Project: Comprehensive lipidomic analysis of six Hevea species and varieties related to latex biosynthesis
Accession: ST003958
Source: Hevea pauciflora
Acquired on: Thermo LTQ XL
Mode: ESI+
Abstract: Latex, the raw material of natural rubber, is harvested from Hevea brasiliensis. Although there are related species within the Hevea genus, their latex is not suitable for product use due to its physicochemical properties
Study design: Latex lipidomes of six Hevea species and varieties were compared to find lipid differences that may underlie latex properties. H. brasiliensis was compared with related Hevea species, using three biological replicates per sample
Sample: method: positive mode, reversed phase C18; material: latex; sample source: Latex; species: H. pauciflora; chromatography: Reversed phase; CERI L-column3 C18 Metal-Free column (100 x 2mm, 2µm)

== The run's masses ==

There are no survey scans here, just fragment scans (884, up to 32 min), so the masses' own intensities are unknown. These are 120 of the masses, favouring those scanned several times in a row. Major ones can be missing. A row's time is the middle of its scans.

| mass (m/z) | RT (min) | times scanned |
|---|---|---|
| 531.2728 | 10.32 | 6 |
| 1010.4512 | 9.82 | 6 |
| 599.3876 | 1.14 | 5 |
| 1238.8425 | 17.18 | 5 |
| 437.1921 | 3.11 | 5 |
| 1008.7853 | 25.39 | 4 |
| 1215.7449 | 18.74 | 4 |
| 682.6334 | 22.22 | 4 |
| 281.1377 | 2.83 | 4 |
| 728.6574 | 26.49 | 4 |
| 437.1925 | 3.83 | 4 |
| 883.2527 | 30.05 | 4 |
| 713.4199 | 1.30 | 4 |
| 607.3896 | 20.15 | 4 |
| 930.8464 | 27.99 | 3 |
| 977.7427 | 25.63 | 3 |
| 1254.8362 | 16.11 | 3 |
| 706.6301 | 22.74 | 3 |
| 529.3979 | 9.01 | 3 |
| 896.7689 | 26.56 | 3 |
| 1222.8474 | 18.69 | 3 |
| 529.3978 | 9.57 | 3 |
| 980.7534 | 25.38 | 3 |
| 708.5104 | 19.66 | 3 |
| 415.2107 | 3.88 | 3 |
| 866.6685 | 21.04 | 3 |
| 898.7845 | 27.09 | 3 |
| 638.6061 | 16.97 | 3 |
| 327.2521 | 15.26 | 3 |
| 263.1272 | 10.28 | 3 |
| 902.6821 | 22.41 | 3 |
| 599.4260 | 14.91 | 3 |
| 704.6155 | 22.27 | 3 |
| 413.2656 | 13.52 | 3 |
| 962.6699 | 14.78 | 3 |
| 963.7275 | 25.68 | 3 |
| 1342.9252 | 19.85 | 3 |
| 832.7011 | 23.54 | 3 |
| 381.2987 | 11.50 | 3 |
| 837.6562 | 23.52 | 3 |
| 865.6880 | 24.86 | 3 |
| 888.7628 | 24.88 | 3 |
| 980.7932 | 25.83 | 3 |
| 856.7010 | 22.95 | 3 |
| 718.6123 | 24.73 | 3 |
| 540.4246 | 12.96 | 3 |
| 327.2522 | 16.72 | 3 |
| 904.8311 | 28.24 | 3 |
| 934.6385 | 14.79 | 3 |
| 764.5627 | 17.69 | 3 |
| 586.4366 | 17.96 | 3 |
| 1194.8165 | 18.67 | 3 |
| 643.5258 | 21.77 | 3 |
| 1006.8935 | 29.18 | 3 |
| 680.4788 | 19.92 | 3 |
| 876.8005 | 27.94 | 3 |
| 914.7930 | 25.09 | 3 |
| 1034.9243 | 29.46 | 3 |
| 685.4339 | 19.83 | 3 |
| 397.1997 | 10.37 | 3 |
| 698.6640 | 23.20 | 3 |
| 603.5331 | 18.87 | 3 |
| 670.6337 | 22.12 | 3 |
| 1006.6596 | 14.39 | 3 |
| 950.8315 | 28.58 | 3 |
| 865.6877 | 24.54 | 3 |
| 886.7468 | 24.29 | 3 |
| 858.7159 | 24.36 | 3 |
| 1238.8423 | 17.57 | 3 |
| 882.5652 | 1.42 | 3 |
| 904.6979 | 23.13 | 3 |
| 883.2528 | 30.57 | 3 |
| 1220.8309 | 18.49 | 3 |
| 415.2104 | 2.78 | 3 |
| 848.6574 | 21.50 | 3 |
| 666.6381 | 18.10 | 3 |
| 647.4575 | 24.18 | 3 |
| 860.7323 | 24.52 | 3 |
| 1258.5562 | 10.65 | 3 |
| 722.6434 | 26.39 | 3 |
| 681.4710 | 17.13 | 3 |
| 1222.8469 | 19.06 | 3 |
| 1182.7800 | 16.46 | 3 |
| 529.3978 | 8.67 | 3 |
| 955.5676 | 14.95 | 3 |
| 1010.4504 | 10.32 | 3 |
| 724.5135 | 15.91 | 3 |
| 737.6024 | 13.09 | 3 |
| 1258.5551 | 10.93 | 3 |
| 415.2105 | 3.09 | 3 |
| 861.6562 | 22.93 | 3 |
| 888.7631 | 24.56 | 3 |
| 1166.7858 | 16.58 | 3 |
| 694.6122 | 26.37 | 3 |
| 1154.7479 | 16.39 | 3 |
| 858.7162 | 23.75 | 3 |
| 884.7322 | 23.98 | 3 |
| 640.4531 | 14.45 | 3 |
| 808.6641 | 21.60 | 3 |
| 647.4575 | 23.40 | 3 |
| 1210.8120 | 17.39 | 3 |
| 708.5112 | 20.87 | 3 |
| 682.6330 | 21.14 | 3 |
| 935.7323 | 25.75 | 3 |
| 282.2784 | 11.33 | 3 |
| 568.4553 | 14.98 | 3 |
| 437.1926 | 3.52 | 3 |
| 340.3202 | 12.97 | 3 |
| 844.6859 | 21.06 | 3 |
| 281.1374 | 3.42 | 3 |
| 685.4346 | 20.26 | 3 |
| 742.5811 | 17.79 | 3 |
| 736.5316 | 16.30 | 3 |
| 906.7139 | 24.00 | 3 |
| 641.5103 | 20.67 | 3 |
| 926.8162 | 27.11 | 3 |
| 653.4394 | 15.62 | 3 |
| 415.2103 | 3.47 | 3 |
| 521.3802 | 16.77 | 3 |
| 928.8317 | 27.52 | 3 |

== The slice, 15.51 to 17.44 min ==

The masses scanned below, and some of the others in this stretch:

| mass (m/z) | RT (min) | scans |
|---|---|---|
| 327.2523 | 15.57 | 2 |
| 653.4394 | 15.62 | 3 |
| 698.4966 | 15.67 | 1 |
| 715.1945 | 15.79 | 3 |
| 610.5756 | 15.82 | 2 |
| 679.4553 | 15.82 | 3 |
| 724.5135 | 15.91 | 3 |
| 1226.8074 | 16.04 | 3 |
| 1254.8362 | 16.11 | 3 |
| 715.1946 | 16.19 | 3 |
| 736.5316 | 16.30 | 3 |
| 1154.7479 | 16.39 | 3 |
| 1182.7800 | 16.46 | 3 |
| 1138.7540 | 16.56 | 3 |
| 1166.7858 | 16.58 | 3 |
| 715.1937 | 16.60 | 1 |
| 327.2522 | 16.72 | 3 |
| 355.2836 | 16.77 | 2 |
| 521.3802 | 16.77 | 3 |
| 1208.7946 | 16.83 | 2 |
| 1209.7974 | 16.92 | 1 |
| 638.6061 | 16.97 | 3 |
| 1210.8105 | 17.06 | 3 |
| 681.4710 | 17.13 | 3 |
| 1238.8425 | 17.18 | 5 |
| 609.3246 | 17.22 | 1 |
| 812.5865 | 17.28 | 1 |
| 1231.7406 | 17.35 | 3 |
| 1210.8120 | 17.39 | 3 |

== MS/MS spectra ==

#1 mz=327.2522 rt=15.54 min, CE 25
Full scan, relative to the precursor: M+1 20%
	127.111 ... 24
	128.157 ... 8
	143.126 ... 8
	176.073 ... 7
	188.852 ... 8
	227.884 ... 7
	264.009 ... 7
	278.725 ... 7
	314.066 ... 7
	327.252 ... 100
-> Best ion formula, uncertain: C19H35O4+.

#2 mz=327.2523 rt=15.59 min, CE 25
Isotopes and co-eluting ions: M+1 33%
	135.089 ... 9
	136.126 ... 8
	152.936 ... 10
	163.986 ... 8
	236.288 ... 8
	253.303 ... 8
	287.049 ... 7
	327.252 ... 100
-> Best ion formula, uncertain: C19H35O4+. A better scan would help confirm this.

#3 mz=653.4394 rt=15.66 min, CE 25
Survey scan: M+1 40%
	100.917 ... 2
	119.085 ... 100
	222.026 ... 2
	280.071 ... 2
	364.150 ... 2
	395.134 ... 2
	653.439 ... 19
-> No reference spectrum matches. Ranked ion formulas (unconfirmed): C40H61O7+ 0.46.

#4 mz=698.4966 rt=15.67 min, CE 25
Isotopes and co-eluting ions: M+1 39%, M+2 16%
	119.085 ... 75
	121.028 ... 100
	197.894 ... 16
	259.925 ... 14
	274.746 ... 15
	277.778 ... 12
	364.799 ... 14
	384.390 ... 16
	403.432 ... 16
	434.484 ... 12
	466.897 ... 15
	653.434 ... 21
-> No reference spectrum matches. Ranked ion formulas (unconfirmed): C35H73NO10P+ 0.21.

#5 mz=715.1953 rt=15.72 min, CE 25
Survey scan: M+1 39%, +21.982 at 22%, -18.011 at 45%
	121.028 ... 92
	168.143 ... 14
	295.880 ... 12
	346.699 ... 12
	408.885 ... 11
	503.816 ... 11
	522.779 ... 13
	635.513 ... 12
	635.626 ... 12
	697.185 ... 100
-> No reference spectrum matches. Ranked ion formulas (unconfirmed): C33H35N2O16+ 0.38.

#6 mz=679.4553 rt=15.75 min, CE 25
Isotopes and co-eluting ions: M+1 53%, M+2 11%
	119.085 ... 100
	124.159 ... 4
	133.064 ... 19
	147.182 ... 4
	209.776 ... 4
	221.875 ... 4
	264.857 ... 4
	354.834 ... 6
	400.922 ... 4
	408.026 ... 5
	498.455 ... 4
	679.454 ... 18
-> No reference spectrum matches. Ranked ion formulas (unconfirmed): C42H63O7+ 0.33.

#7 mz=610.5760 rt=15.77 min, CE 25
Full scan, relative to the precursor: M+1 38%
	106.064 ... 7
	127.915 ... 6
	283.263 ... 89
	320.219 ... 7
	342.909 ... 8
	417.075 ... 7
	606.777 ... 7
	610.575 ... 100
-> Best ion formula, uncertain: C38H76NO4+. A better scan would help confirm this.

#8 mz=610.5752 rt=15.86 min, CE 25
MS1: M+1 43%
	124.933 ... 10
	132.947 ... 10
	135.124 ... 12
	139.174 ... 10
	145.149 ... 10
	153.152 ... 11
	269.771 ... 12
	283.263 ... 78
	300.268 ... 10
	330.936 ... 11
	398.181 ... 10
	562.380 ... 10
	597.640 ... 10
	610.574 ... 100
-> Best ion formula, uncertain: C38H76NO4+.

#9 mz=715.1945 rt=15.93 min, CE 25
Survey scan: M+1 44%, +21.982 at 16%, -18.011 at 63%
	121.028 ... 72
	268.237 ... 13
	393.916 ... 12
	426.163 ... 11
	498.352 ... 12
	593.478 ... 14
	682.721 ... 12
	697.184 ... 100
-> Best formula C32H34BrF3N8O3 as [M+H]+; not identified further.
Fragment ions: 268.237 C15H30N3O+; 697.184 C32H33BrF3N8O2+ loss of H2O

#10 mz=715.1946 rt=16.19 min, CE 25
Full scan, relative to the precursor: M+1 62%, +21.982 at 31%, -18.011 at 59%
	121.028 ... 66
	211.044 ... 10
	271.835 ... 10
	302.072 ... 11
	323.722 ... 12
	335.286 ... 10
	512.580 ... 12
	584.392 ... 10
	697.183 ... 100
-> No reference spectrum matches. Ranked ion formulas (unconfirmed): C45H31O9+ 0.64. The first would be C45H30O9 as [M+H]+. Under C45H31O9+: peaks explained: 697.183 C45H29O8+, 211.044 C6H11O8+, 121.028 C7H5O2+. Losses from the precursor: H2O to 697.183.

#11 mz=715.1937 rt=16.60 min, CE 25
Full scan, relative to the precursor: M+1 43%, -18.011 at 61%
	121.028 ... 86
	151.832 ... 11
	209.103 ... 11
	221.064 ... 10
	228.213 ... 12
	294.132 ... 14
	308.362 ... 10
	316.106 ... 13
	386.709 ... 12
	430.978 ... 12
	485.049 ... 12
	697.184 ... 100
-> Formula C32H34BrF3N8O3 ([M+H]+), rings plus double bonds: 18. No structure assigned.
Fragment ions: 121.028 C7H5O2+; 430.978 C15H6BrF2N8O+; 485.049 C21H16BrF2N6O+; 697.184 C32H33BrF3N8O2+ loss of H2O

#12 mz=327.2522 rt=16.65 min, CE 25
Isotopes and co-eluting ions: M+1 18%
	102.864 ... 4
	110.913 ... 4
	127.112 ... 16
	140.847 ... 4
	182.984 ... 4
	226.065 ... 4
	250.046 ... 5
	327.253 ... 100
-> Best ion formula, uncertain: C19H35O4+.

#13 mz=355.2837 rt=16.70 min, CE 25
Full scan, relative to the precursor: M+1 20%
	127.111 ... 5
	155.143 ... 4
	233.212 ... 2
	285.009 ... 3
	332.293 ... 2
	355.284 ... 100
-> Best ion formula, uncertain: C21H39O4+.
Fragment ions: 127.111 C8H15O+; 155.143 C10H19O+; 355.284 precursor

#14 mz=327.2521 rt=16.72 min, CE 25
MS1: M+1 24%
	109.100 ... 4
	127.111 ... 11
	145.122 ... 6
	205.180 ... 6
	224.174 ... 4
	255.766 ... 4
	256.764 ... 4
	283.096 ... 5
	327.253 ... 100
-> Composition C19H35O4+; not identified further. A better scan would help confirm this.

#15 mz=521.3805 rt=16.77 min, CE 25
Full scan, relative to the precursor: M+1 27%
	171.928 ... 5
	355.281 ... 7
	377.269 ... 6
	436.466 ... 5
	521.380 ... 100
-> Best ion formula, uncertain: C29H54NaO6+.

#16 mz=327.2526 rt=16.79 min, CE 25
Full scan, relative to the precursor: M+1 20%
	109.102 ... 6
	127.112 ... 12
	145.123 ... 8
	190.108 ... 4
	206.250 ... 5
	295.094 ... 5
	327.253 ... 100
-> Best ion formula, uncertain: C19H35O4+. A better scan would help confirm this.

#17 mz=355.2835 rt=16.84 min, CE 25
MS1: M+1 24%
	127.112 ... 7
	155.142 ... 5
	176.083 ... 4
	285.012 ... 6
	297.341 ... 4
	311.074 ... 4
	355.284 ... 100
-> Best ion formula, uncertain: C21H39O4+. A better scan would help confirm this.

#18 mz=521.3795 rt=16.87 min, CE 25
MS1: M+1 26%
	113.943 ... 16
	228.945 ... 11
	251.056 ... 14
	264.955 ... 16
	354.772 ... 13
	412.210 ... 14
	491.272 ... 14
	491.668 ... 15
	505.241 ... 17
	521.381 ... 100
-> Best ion formula, uncertain: C29H54NaO6+. A better scan would help confirm this. Some main peaks are unassigned, so the spectrum may be mixed.

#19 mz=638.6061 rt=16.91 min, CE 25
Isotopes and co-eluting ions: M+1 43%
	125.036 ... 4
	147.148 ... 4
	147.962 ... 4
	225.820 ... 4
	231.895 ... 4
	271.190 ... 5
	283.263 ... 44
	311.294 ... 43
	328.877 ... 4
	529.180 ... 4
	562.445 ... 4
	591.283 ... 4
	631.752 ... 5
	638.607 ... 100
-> Best ion formula, uncertain: C40H80NO4+. A better scan would help confirm this.

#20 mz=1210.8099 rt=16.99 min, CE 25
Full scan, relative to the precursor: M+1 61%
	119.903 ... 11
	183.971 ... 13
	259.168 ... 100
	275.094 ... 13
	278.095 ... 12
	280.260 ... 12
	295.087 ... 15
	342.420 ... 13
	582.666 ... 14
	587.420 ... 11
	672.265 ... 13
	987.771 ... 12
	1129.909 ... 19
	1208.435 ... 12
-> Best ion formula, uncertain: C61H109N11NaO12+. A better scan would help confirm this.
Fragment ions: 259.168 C17H23O2+; 280.260 C16H35NNaO+
Possible structures for C61H109N11O12 [M+Na]+ (probability): Cyclosporin E, CC=CCC(C)C(O)C1C(=O)NC(CC)C(=O)N(C)CC(=O)N(C)C(CC(C)C)C(=O)NC(C(C)C)C(=O)N(C)C(CC(C)C)C(=O)NC(C)C(=O)NC(C)C(=O)N(C)C(CC(C)C)C(=O)N(C)C(CC(C)C)C(=O)NC(C(C)C)C(=O)N1C: 6%; Cyclosporin B, CC=CCC(C)C(O)C1C(=O)NC(C)C(=O)N(C)CC(=O)N(C)C(CC(C)C)C(=O)NC(C(C)C)C(=O)N(C)C(CC(C)C)C(=O)NC(C)C(=O)NC(C)C(=O)N(C)C(CC(C)C)C(=O)N(C)C(CC(C)C)C(=O)N(C)C(C(C)C)C(=O)N1C: 6%; cyclosporin A metabolite M21, CC=CCC(C)C(O)C1C(=O)NC(CC)C(=O)N(C)CC(=O)NC(CC(C)C)C(=O)NC(C(C)C)C(=O)N(C)C(CC(C)C)C(=O)NC(C)C(=O)NC(C)C(=O)N(C)C(CC(C)C)C(=O)N(C)C(CC(C)C)C(=O)N(C)C(C(C)C)C(=O)N1C: 4%; CC=CCC(C)C(O)C1C(=O)NC(CC)C(=O)N(C)CC(=O)N(C)C(C(C)C)C(=O)NC(C(C)C)C(=O)N(C)C(CC(C)C)C(=O)NC(C)C(=O)NC(C)C(=O)N(C)C(CC(C)C)C(=O)N(C)C(CC(C)C)C(=O)N(C)C(C(C)C)C(=O)N1C: 3%; none of these: 81%

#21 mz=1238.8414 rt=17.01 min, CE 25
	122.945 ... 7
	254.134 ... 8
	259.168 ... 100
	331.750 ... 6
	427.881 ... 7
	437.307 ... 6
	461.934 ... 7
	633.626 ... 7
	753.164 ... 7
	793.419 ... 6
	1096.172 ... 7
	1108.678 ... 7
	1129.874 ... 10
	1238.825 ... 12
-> Ion C63H113N11NaO12+, likely [M+Na]+ of C63H113N11O12; structure open. A better scan would help confirm this.
Fragment ions: 254.134 C8H20N3O6+; 259.168 C17H23O2+; 1238.825 precursor
Possible structures for C63H113N11O12 [M+Na]+ (probability): Alisporivir, CC=CCC(C)C(O)C1C(=O)NC(CC)C(=O)N(C)C(C)C(=O)N(CC)C(C(C)C)C(=O)NC(C(C)C)C(=O)N(C)C(CC(C)C)C(=O)NC(C)C(=O)NC(C)C(=O)N(C)C(CC(C)C)C(=O)N(C)C(CC(C)C)C(=O)N(C)C(C(C)C)C(=O)N1C: 23%; CC=CCC(C)C(O)C1C(=O)NC(CC)C(=O)N(C)C(C)C(=O)N(C)C(CC(C)C)C(=O)NC(C(C)C)C(=O)N(C)C(CC(C)C)C(=O)NC(C)C(=O)NC(C)C(=O)N(C)C(CC(C)C)C(=O)N(C)C(CC(C)C)C(=O)N(C)C(C(C)C)C(=O)N1C: 6%; CC=CCC(C)C(O)C1C(=O)NC(CC)C(=O)N(C)CC(=O)N(C)C(CC(C)C)C(=O)NC(C(C)C)C(=O)N(C)C(CC(C)C)C(=O)NC(C)C(=O)N(C)C(C)C(=O)N(C)C(CC(C)C)C(=O)N(C)C(CC(C)C)C(=O)N(C)C(C(C)C)C(=O)N1C: 3%; none of these: 68%

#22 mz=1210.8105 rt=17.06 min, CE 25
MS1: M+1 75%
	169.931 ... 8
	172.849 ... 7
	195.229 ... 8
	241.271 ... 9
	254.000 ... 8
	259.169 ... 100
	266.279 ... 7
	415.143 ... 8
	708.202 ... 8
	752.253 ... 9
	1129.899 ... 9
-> Best ion formula, uncertain: C61H109N11NaO12+. A better scan would help confirm this.
Fragment ions: 259.169 C17H23O2+
Possible structures for C61H109N11O12 [M+Na]+ (probability): Cyclosporin B, CC=CCC(C)C(O)C1C(=O)NC(C)C(=O)N(C)CC(=O)N(C)C(CC(C)C)C(=O)NC(C(C)C)C(=O)N(C)C(CC(C)C)C(=O)NC(C)C(=O)NC(C)C(=O)N(C)C(CC(C)C)C(=O)N(C)C(CC(C)C)C(=O)N(C)C(C(C)C)C(=O)N1C: 14%; Cyclosporin E, CC=CCC(C)C(O)C1C(=O)NC(CC)C(=O)N(C)CC(=O)N(C)C(CC(C)C)C(=O)NC(C(C)C)C(=O)N(C)C(CC(C)C)C(=O)NC(C)C(=O)NC(C)C(=O)N(C)C(CC(C)C)C(=O)N(C)C(CC(C)C)C(=O)NC(C(C)C)C(=O)N1C: 5%; cyclosporin A metabolite M21, CC=CCC(C)C(O)C1C(=O)NC(CC)C(=O)N(C)CC(=O)NC(CC(C)C)C(=O)NC(C(C)C)C(=O)N(C)C(CC(C)C)C(=O)NC(C)C(=O)NC(C)C(=O)N(C)C(CC(C)C)C(=O)N(C)C(CC(C)C)C(=O)N(C)C(C(C)C)C(=O)N1C: 3%; none of these: 78%

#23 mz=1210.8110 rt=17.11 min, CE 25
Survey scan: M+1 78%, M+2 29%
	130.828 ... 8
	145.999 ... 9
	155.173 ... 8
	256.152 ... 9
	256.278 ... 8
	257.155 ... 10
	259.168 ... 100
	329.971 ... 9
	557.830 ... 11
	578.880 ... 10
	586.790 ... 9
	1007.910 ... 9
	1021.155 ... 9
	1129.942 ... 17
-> Best ion formula, uncertain: C61H109N11NaO12+. A better scan would help confirm this.
Fragment ions: 259.168 C17H23O2+
Possible structures for C61H109N11O12 [M+Na]+ (probability): Cyclosporin B, CC=CCC(C)C(O)C1C(=O)NC(C)C(=O)N(C)CC(=O)N(C)C(CC(C)C)C(=O)NC(C(C)C)C(=O)N(C)C(CC(C)C)C(=O)NC(C)C(=O)NC(C)C(=O)N(C)C(CC(C)C)C(=O)N(C)C(CC(C)C)C(=O)N(C)C(C(C)C)C(=O)N1C: 14%; Cyclosporin E, CC=CCC(C)C(O)C1C(=O)NC(CC)C(=O)N(C)CC(=O)N(C)C(CC(C)C)C(=O)NC(C(C)C)C(=O)N(C)C(CC(C)C)C(=O)NC(C)C(=O)NC(C)C(=O)N(C)C(CC(C)C)C(=O)N(C)C(CC(C)C)C(=O)NC(C(C)C)C(=O)N1C: 5%; cyclosporin A metabolite M21, CC=CCC(C)C(O)C1C(=O)NC(CC)C(=O)N(C)CC(=O)NC(CC(C)C)C(=O)NC(C(C)C)C(=O)N(C)C(CC(C)C)C(=O)NC(C)C(=O)NC(C)C(=O)N(C)C(CC(C)C)C(=O)N(C)C(CC(C)C)C(=O)N(C)C(C(C)C)C(=O)N1C: 3%; none of these: 78%

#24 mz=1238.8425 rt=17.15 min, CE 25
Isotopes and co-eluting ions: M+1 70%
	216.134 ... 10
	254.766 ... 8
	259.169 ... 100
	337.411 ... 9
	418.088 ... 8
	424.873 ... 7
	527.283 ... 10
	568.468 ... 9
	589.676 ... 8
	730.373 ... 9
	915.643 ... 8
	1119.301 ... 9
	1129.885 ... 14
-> Ion C63H113N11NaO12+, likely [M+Na]+ of C63H113N11O12; structure open.
Fragment ions: 216.134 C12H19NNaO+; 259.169 C17H23O2+

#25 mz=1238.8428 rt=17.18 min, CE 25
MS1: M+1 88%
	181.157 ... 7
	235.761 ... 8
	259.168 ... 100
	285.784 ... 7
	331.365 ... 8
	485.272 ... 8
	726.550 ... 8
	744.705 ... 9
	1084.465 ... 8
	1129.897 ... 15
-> Ion C63H113N11NaO12+, likely [M+Na]+ of C63H113N11O12; structure open. Likely class: Peptidomimetics.
Fragment ions: 181.157 C12H21O+; 259.168 C17H23O2+

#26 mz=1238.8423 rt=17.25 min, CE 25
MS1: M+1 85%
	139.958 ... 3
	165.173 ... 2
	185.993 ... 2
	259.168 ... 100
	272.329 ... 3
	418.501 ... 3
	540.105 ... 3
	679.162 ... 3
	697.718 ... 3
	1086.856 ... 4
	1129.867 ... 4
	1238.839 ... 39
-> Best ion formula, uncertain: C63H113N11NaO12+.
Fragment ions: 259.168 C17H23O2+; 1238.839 precursor

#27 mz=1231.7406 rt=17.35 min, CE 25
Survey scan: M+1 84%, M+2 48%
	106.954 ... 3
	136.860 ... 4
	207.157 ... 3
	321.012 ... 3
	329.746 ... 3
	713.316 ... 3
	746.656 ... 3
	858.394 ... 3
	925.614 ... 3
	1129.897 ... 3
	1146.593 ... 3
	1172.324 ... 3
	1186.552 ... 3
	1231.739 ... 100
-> Best ion formula, uncertain: C61H105KN10NaO12+. Another ion of the same compound would help confirm this.

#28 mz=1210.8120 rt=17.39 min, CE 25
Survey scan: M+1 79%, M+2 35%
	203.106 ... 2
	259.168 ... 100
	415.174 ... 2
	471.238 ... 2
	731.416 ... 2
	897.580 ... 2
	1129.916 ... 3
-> Best ion formula, uncertain: C61H109N11NaO12+. A better scan would help confirm this.
Fragment ions: 259.168 C17H23O2+
Possible structures for C61H109N11O12 [M+Na]+ (probability): Cyclosporin B, CC=CCC(C)C(O)C1C(=O)NC(C)C(=O)N(C)CC(=O)N(C)C(CC(C)C)C(=O)NC(C(C)C)C(=O)N(C)C(CC(C)C)C(=O)NC(C)C(=O)NC(C)C(=O)N(C)C(CC(C)C)C(=O)N(C)C(CC(C)C)C(=O)N(C)C(C(C)C)C(=O)N1C: 14%; Cyclosporin E, CC=CCC(C)C(O)C1C(=O)NC(CC)C(=O)N(C)CC(=O)N(C)C(CC(C)C)C(=O)NC(C(C)C)C(=O)N(C)C(CC(C)C)C(=O)NC(C)C(=O)NC(C)C(=O)N(C)C(CC(C)C)C(=O)N(C)C(CC(C)C)C(=O)NC(C(C)C)C(=O)N1C: 5%; cyclosporin A metabolite M21, CC=CCC(C)C(O)C1C(=O)NC(CC)C(=O)N(C)CC(=O)NC(CC(C)C)C(=O)NC(C(C)C)C(=O)N(C)C(CC(C)C)C(=O)NC(C)C(=O)NC(C)C(=O)N(C)C(CC(C)C)C(=O)N(C)C(CC(C)C)C(=O)N(C)C(C(C)C)C(=O)N1C: 3%; none of these: 78%

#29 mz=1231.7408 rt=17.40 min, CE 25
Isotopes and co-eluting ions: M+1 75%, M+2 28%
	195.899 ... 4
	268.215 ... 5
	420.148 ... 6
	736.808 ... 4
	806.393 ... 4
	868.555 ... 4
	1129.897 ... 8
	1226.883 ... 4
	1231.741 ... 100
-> Best ion formula, uncertain: C61H105KN10NaO12+. Another ion of the same compound would help confirm this.

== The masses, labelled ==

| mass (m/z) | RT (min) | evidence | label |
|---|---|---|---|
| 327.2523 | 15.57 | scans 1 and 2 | tentatively C19H35O4+ |
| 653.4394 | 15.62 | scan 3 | unlabelled |
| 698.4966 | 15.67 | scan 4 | unlabelled |
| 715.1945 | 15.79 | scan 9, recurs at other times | probably C32H34BrF3N8O3 [M+H]+ (perhaps background, or a peak's tail) |
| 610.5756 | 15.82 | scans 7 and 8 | tentatively C38H76NO4+ |
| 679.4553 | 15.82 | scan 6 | unlabelled |
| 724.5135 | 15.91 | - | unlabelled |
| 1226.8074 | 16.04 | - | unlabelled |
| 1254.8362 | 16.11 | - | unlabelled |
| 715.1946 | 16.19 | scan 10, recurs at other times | unlabelled (perhaps background, or a peak's tail) |
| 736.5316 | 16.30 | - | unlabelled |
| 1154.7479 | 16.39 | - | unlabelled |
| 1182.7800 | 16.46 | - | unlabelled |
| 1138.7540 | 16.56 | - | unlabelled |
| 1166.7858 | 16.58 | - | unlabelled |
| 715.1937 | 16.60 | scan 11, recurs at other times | probably C32H34BrF3N8O3 [M+H]+ (perhaps background, or a peak's tail) |
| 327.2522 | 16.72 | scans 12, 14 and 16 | tentatively C19H35O4+ |
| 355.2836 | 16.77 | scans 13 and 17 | tentatively C21H39O4+ |
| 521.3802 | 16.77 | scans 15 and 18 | tentatively C29H54NaO6+ |
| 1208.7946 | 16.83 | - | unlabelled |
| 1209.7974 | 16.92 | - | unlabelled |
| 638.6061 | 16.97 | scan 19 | tentatively C40H80NO4+ |
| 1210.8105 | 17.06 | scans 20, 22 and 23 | tentatively C61H109N11NaO12+ |
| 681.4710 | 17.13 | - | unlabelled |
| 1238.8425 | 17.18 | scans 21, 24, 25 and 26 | probably C63H113N11O12 [M+Na]+ |
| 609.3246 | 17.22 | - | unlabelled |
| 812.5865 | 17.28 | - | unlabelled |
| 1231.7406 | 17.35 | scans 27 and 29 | tentatively C61H105KN10NaO12+ |
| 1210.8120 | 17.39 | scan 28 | tentatively C61H109N11NaO12+ |